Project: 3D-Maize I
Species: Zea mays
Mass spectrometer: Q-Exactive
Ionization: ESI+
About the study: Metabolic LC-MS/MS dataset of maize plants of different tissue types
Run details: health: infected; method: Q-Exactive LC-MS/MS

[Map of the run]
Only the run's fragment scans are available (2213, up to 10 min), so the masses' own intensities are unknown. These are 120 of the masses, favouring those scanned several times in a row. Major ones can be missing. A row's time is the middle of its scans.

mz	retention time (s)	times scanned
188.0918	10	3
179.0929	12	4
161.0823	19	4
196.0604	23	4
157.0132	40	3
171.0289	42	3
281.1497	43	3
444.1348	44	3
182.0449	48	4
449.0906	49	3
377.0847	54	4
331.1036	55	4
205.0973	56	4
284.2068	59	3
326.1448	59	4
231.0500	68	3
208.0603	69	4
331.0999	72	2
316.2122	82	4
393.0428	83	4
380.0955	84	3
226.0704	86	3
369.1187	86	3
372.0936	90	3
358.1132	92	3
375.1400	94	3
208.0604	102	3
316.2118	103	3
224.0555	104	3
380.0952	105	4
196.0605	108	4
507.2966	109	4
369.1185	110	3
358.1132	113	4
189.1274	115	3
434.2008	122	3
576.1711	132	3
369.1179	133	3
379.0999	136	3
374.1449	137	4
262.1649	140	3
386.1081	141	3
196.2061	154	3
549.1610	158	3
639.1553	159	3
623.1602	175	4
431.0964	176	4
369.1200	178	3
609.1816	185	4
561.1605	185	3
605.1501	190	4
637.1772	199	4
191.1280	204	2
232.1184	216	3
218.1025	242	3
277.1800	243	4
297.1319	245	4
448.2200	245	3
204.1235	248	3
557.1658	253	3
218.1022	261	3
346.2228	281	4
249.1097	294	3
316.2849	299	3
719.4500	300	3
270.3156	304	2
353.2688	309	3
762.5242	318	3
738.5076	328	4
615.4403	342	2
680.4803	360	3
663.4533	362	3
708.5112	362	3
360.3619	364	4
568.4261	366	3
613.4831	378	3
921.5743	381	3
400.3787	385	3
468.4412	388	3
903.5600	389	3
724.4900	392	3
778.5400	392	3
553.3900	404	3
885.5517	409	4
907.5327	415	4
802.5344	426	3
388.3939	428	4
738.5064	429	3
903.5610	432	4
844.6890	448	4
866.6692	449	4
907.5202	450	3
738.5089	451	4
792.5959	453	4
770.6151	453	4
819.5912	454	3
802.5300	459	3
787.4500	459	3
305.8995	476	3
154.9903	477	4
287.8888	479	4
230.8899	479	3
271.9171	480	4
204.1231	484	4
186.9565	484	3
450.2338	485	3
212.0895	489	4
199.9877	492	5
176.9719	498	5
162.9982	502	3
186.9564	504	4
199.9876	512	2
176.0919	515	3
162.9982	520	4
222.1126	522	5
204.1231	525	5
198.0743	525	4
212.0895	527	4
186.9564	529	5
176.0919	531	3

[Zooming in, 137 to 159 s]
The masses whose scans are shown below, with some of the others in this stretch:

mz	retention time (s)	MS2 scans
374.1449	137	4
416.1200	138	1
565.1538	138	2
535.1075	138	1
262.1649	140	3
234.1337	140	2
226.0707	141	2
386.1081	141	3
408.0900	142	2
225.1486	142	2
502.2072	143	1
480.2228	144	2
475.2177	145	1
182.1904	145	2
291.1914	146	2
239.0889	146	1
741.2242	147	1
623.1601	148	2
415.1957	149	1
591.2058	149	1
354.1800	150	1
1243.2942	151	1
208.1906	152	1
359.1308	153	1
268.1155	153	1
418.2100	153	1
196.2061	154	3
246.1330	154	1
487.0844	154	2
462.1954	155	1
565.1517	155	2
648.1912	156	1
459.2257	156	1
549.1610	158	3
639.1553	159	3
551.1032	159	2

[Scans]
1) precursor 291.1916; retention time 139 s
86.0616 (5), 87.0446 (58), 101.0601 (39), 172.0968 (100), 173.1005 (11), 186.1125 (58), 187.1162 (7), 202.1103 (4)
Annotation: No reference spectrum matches. Tentative formulas, best first: C13H27N2O5+, score 0.40. Fragments with one fitting formula: 101.0601 C5H9O2+, 87.0446 C4H7O2+.

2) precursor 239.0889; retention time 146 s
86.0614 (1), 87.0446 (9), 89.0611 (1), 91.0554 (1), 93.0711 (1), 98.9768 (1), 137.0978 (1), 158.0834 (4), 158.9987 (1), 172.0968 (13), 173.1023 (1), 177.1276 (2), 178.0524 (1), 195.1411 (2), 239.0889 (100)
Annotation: Best ion formula, uncertain: C10H16NaO5+. Another ion of the same compound would help confirm this.

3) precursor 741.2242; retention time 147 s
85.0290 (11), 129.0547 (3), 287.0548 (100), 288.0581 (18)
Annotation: Likely formula C33H40O19 ([M+H]+, ion C33H41O19+).
Ranked candidates for C33H40O19 [M+H]+: Kaempferol-3-Glucoside-2''-Rhamnoside-7-Rhamnoside, CC1OC(Oc2cc(O)c3c(=O)c(OC4OC(CO)C(O)C(O)C4OC4OC(C)C(O)C(O)C4O)c(-c4ccc(O)cc4)oc3c2)C(O)C(O)C1O: 0.16; CC1OC(Oc2cc(O)c3c(=O)c(OC4OC(C)C(O)C(O)C4OC4OC(CO)C(O)C(O)C4O)c(-c4ccc(O)cc4)oc3c2)C(O)C(O)C1O: 0.10; CC1OC(Oc2c(-c3ccc(O)cc3)oc3cc(OC4OC(CO)C(O)C(O)C4OC4OC(C)C(O)C(O)C4O)cc(O)c3c2=O)C(O)C(O)C1O: 0.09; CC1OC(Oc2cc(O)c3c(=O)c(OC4OC(C)C(OC5OC(CO)C(O)C(O)C5O)C(O)C4O)c(-c4ccc(O)cc4)oc3c2)C(O)C(O)C1O: 0.08; none of these: 0.57
Peak formulas, by exact mass: 85.0290 = C4H5O2+; 287.0548 = C15H11O6+

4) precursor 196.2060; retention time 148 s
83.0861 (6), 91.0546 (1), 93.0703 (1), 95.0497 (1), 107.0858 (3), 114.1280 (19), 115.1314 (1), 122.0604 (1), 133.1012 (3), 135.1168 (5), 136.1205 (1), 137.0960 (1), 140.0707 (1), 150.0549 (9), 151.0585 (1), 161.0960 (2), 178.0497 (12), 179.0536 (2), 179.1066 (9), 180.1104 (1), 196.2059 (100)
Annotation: Tentatively N,N-Dicyclohexylmethylamine, CN(C1CCCCC1)C1CCCCC1 (C13H25N, [M+H]+).

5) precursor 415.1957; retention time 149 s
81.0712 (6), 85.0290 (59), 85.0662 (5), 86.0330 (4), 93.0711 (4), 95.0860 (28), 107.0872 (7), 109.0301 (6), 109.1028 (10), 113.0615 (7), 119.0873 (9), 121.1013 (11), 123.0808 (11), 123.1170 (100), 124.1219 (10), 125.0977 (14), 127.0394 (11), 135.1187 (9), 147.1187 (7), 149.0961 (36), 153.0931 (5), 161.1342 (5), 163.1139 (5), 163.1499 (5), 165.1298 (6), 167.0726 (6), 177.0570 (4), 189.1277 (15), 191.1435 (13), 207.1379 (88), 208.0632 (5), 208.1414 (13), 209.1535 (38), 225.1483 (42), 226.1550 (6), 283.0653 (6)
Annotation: Likely formula C20H30O9 ([M+H]+, ion C20H31O9+).
Peak formulas, by exact mass: 85.0290 = C4H5O2+; 95.0860 = C7H11+; 121.1013 = C9H13+; 123.0808 = C8H11O+; 123.1170 = C9H15+; 127.0394 = C6H7O3+; 149.0961 = C10H13O+; 189.1277 = C13H17O+; 191.1435 = C13H19O+; 207.1379 = C13H19O2+; 209.1535 = C13H21O2+; 225.1483 = C13H21O3+ (loss of C7H10O6)

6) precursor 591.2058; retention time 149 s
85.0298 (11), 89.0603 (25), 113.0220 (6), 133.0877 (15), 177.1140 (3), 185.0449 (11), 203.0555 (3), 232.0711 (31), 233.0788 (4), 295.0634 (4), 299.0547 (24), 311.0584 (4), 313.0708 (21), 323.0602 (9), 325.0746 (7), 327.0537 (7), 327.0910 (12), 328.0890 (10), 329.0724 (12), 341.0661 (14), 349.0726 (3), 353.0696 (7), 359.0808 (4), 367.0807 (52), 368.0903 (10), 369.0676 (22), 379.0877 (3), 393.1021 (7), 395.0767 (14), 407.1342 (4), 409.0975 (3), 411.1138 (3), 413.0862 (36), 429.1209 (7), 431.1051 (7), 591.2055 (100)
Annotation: [M+Na]+ of C27H36O13; a weak lead is Guaiacylglycerol beta-sinapyl ether 7-O-glucoside, COc1cc(C(OC2OC(CO)C(O)C(O)C2O)C(CO)Oc2c(OC)cc(C=CCO)cc2OC)ccc1O or something close to it.
Ranked candidates for C27H36O13 [M+Na]+: Guaiacylglycerol beta-sinapyl ether 7-O-glucoside, COc1cc(C(OC2OC(CO)C(O)C(O)C2O)C(CO)Oc2c(OC)cc(C=CCO)cc2OC)ccc1O: 0.24; COc1cc(C(O)C(COC2OC(CO)C(O)C(O)C2O)Oc2c(OC)cc(C=CCO)cc2OC)ccc1O: 0.05; Citrusin B, COc1cc(C(O)C(CO)Oc2c(OC)cc(C=CCO)cc2OC)ccc1OC1OC(CO)C(O)C(O)C1O: 0.04; none of these: 0.67
Peak formulas, by exact mass: 89.0603 = C4H9O2+; 113.0220 = C3H6NaO3+; 185.0449 = C8H9O5+; 203.0555 = C8H11O6+; 232.0711 = C11H13NaO4+•; 233.0788 = C11H14NaO4+; 295.0634 = C8H16NaO10+; 311.0584 = C8H16NaO11+; 313.0708 = C17H13O6+; 325.0746 = C9H18NaO11+; 327.0537 = C8H16NaO12+; 327.0910 = C9H20NaO11+; 329.0724 = C10H17O12+; 353.0696 = C10H18NaO12+; 367.0807 = C18H16NaO7+; 369.0676 = C12H17O13+; 379.0877 = C14H19O12+; 413.0862 = C19H18NaO9+ (loss of C8H18O4); 591.2055 = precursor

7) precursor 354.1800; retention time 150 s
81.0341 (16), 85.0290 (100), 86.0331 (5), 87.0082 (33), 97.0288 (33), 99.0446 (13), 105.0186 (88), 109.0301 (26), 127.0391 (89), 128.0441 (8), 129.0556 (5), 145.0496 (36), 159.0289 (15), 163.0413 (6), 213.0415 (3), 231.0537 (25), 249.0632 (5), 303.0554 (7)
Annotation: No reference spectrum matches. No formula scored well. Fragments with one fitting formula: 129.0556 C6H9O3+, 105.0186 C3H5O4+, 99.0446 C5H7O2+, 97.0288 C5H5O2+, 87.0082 C3H3O3+, 85.0290 C4H5O2+, 81.0341 C5H5O+.

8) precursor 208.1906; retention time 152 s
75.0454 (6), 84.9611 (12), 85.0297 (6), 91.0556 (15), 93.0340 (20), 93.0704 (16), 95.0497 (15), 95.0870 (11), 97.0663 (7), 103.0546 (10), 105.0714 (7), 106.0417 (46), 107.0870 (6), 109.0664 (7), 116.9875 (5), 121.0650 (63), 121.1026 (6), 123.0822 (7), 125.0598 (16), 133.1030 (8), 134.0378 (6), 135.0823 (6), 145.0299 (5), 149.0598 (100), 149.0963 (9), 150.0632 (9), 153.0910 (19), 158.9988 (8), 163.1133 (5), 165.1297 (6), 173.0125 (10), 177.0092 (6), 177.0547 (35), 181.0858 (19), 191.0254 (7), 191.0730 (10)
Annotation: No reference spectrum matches. No formula scored well.

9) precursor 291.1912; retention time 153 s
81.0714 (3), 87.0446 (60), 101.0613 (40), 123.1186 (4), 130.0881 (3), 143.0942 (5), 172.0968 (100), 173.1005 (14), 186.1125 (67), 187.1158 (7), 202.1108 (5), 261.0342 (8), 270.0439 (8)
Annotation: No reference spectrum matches. Tentative formulas, best first: C13H27N2O5+, score 0.27. Fragments with one fitting formula: 87.0446 C4H7O2+.

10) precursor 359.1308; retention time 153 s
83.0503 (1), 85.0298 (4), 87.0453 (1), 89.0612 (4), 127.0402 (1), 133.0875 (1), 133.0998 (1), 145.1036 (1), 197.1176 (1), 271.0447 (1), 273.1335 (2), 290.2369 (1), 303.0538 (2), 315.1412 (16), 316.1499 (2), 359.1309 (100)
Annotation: Likely formula C14H24O9 ([M+Na]+, ion C14H24NaO9+).
Peak formulas, by exact mass: 127.0402 = C6H7O3+; 197.1176 = C11H17O3+ (loss of C3H7NaO6); 273.1335 = C13H21O6+ (loss of CH3NaO3); 315.1412 = C13H24NaO7+ (loss of CO2); 359.1309 = precursor

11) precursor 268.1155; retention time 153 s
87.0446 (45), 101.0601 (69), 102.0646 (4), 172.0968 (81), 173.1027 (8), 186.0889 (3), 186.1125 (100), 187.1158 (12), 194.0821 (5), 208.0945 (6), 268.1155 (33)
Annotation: Likely formula C11H19NO5 ([M+Na]+, ion C11H19NNaO5+). Another ion of the same compound would help confirm this.
Peak formulas, by exact mass: 87.0446 = C4H7O2+ (loss of C7H12NNaO3); 101.0601 = C5H9O2+ (loss of C6H10NNaO3); 172.0968 = C8H14NO3+ (loss of C3H5NaO2); 186.1125 = C9H16NO3+ (loss of C2H3NaO2); 194.0821 = C10H12NO3+; 208.0945 = C9H15NNaO3+ (loss of C2H4O2); 268.1155 = precursor

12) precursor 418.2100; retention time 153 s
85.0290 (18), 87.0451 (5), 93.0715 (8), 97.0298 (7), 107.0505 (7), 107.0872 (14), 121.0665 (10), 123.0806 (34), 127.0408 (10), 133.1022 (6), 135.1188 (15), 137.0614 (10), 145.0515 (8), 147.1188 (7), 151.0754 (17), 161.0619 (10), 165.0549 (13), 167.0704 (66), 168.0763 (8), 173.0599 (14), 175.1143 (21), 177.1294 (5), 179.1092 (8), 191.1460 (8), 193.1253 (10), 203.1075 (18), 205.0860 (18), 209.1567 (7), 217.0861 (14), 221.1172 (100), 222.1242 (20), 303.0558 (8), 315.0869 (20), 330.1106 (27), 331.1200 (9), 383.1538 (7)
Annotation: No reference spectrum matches. No formula scored well. Fragments with one fitting formula: 133.1022 C10H13+, 87.0451 C4H7O2+, 85.0290 C4H5O2+.

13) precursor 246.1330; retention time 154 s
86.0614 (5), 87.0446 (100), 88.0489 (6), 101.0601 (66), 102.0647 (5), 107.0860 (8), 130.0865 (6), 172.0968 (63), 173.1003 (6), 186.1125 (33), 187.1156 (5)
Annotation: Likely formula C11H19NO5 ([M+H]+, ion C11H20NO5+).
Ranked candidates for C11H19NO5 [M+H]+: CCC(=O)OCCN(CCOC(C)=O)C(C)=O (in silico): 0.14; CCC(=O)N(CCOC(C)=O)CCOC(C)=O (in silico): 0.05; none of these: 0.81
Peak formulas, by exact mass: 87.0446 = C4H7O2+ (loss of C7H13NO3); 101.0601 = C5H9O2+ (loss of C6H11NO3); 107.0860 = C8H11+ (loss of C3H9NO5); 130.0865 = C6H12NO2+ (loss of C5H8O3); 172.0968 = C8H14NO3+ (loss of C3H6O2); 186.1125 = C9H16NO3+ (loss of C2H4O2)

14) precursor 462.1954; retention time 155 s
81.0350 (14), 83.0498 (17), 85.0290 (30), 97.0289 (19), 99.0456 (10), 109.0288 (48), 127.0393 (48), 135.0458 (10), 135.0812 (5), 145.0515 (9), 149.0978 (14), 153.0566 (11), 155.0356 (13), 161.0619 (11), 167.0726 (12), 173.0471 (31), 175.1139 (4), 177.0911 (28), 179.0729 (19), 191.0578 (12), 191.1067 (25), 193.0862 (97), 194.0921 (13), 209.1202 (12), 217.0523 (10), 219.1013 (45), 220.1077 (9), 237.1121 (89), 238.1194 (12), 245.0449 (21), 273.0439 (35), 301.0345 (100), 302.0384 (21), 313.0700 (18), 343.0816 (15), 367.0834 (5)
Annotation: The ion is C20H32NO11+.
Peak formulas, by exact mass: 83.0498 = C5H7O+; 85.0290 = C4H5O2+; 97.0289 = C5H5O2+; 109.0288 = C6H5O2+; 127.0393 = C6H7O3+; 135.0812 = C9H11O+; 153.0566 = C11H7N+•; 167.0726 = C12H9N+•; 173.0471 = C10H7NO2+•; 177.0911 = C11H13O2+; 179.0729 = C13H9N+•; 191.0578 = C10H9NO3+•; 191.1067 = C12H15O2+; 193.0862 = C11H13O3+; 209.1202 = C15H15N+•; 219.1013 = C13H15O3+; 237.1121 = C13H17O4+; 238.1194 = C13H18O4+•; 245.0449 = C13H9O5+

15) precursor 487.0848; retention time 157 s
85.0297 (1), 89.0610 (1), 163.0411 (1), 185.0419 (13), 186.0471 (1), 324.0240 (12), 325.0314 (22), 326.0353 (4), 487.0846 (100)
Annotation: [M+Na]+ of C21H20O12; a weak lead is Hyperoside, O=c1c(OC2OC(CO)C(O)C(O)C2O)c(-c2ccc(O)c(O)c2)oc2cc(O)cc(O)c12 or something close to it.
Peak formulas, by exact mass: 185.0419 = C6H10NaO5+; 324.0240 = C15H9NaO7+•; 325.0314 = C15H10NaO7+ (loss of C6H10O5); 487.0846 = precursor

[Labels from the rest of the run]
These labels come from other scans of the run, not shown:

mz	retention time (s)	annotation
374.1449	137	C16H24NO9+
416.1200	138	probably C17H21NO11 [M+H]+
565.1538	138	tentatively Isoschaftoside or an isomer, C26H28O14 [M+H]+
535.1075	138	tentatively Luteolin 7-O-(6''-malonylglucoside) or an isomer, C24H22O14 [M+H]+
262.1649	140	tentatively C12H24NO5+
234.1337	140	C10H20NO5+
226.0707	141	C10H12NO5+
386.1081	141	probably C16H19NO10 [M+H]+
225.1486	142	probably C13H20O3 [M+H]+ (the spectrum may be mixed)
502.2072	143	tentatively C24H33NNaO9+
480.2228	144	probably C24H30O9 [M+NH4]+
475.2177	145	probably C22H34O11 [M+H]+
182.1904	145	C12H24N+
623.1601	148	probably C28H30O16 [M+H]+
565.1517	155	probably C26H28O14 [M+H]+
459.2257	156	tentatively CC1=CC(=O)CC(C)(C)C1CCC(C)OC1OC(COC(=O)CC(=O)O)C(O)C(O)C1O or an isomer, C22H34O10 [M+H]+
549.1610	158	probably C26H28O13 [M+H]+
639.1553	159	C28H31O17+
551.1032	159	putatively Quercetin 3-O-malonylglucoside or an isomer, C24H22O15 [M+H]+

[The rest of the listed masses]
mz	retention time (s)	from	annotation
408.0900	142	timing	probably [M+Na]+ of the molecule that gives 386.1081 (C16H19NO10)
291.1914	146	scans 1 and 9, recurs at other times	unknown (perhaps background, or a peak's tail)
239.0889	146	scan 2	tentatively C10H16NaO5+
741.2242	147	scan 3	probably C33H40O19 [M+H]+
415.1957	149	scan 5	probably C20H30O9 [M+H]+
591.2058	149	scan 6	tentatively Guaiacylglycerol beta-sinapyl ether 7-O-glucoside or an isomer, C27H36O13 [M+Na]+
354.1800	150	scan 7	unknown
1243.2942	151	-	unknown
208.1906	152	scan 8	unknown
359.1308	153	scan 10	probably C14H24O9 [M+Na]+
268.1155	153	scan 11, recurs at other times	probably C11H19NO5 [M+Na]+ (perhaps background, or a peak's tail)
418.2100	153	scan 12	unknown
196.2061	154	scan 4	tentatively N,N-Dicyclohexylmethylamine, C13H25N [M+H]+, usually a lab contaminant
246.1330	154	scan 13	probably C11H19NO5 [M+H]+
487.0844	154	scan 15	tentatively Hyperoside or an isomer, C21H20O12 [M+Na]+
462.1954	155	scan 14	C20H32NO11+
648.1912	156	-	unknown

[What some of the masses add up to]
- At 141 s, 2 masses probably come from one molecule, C16H19NO10: 386.1081 [M+H]+ and 408.0900 [M+Na]+.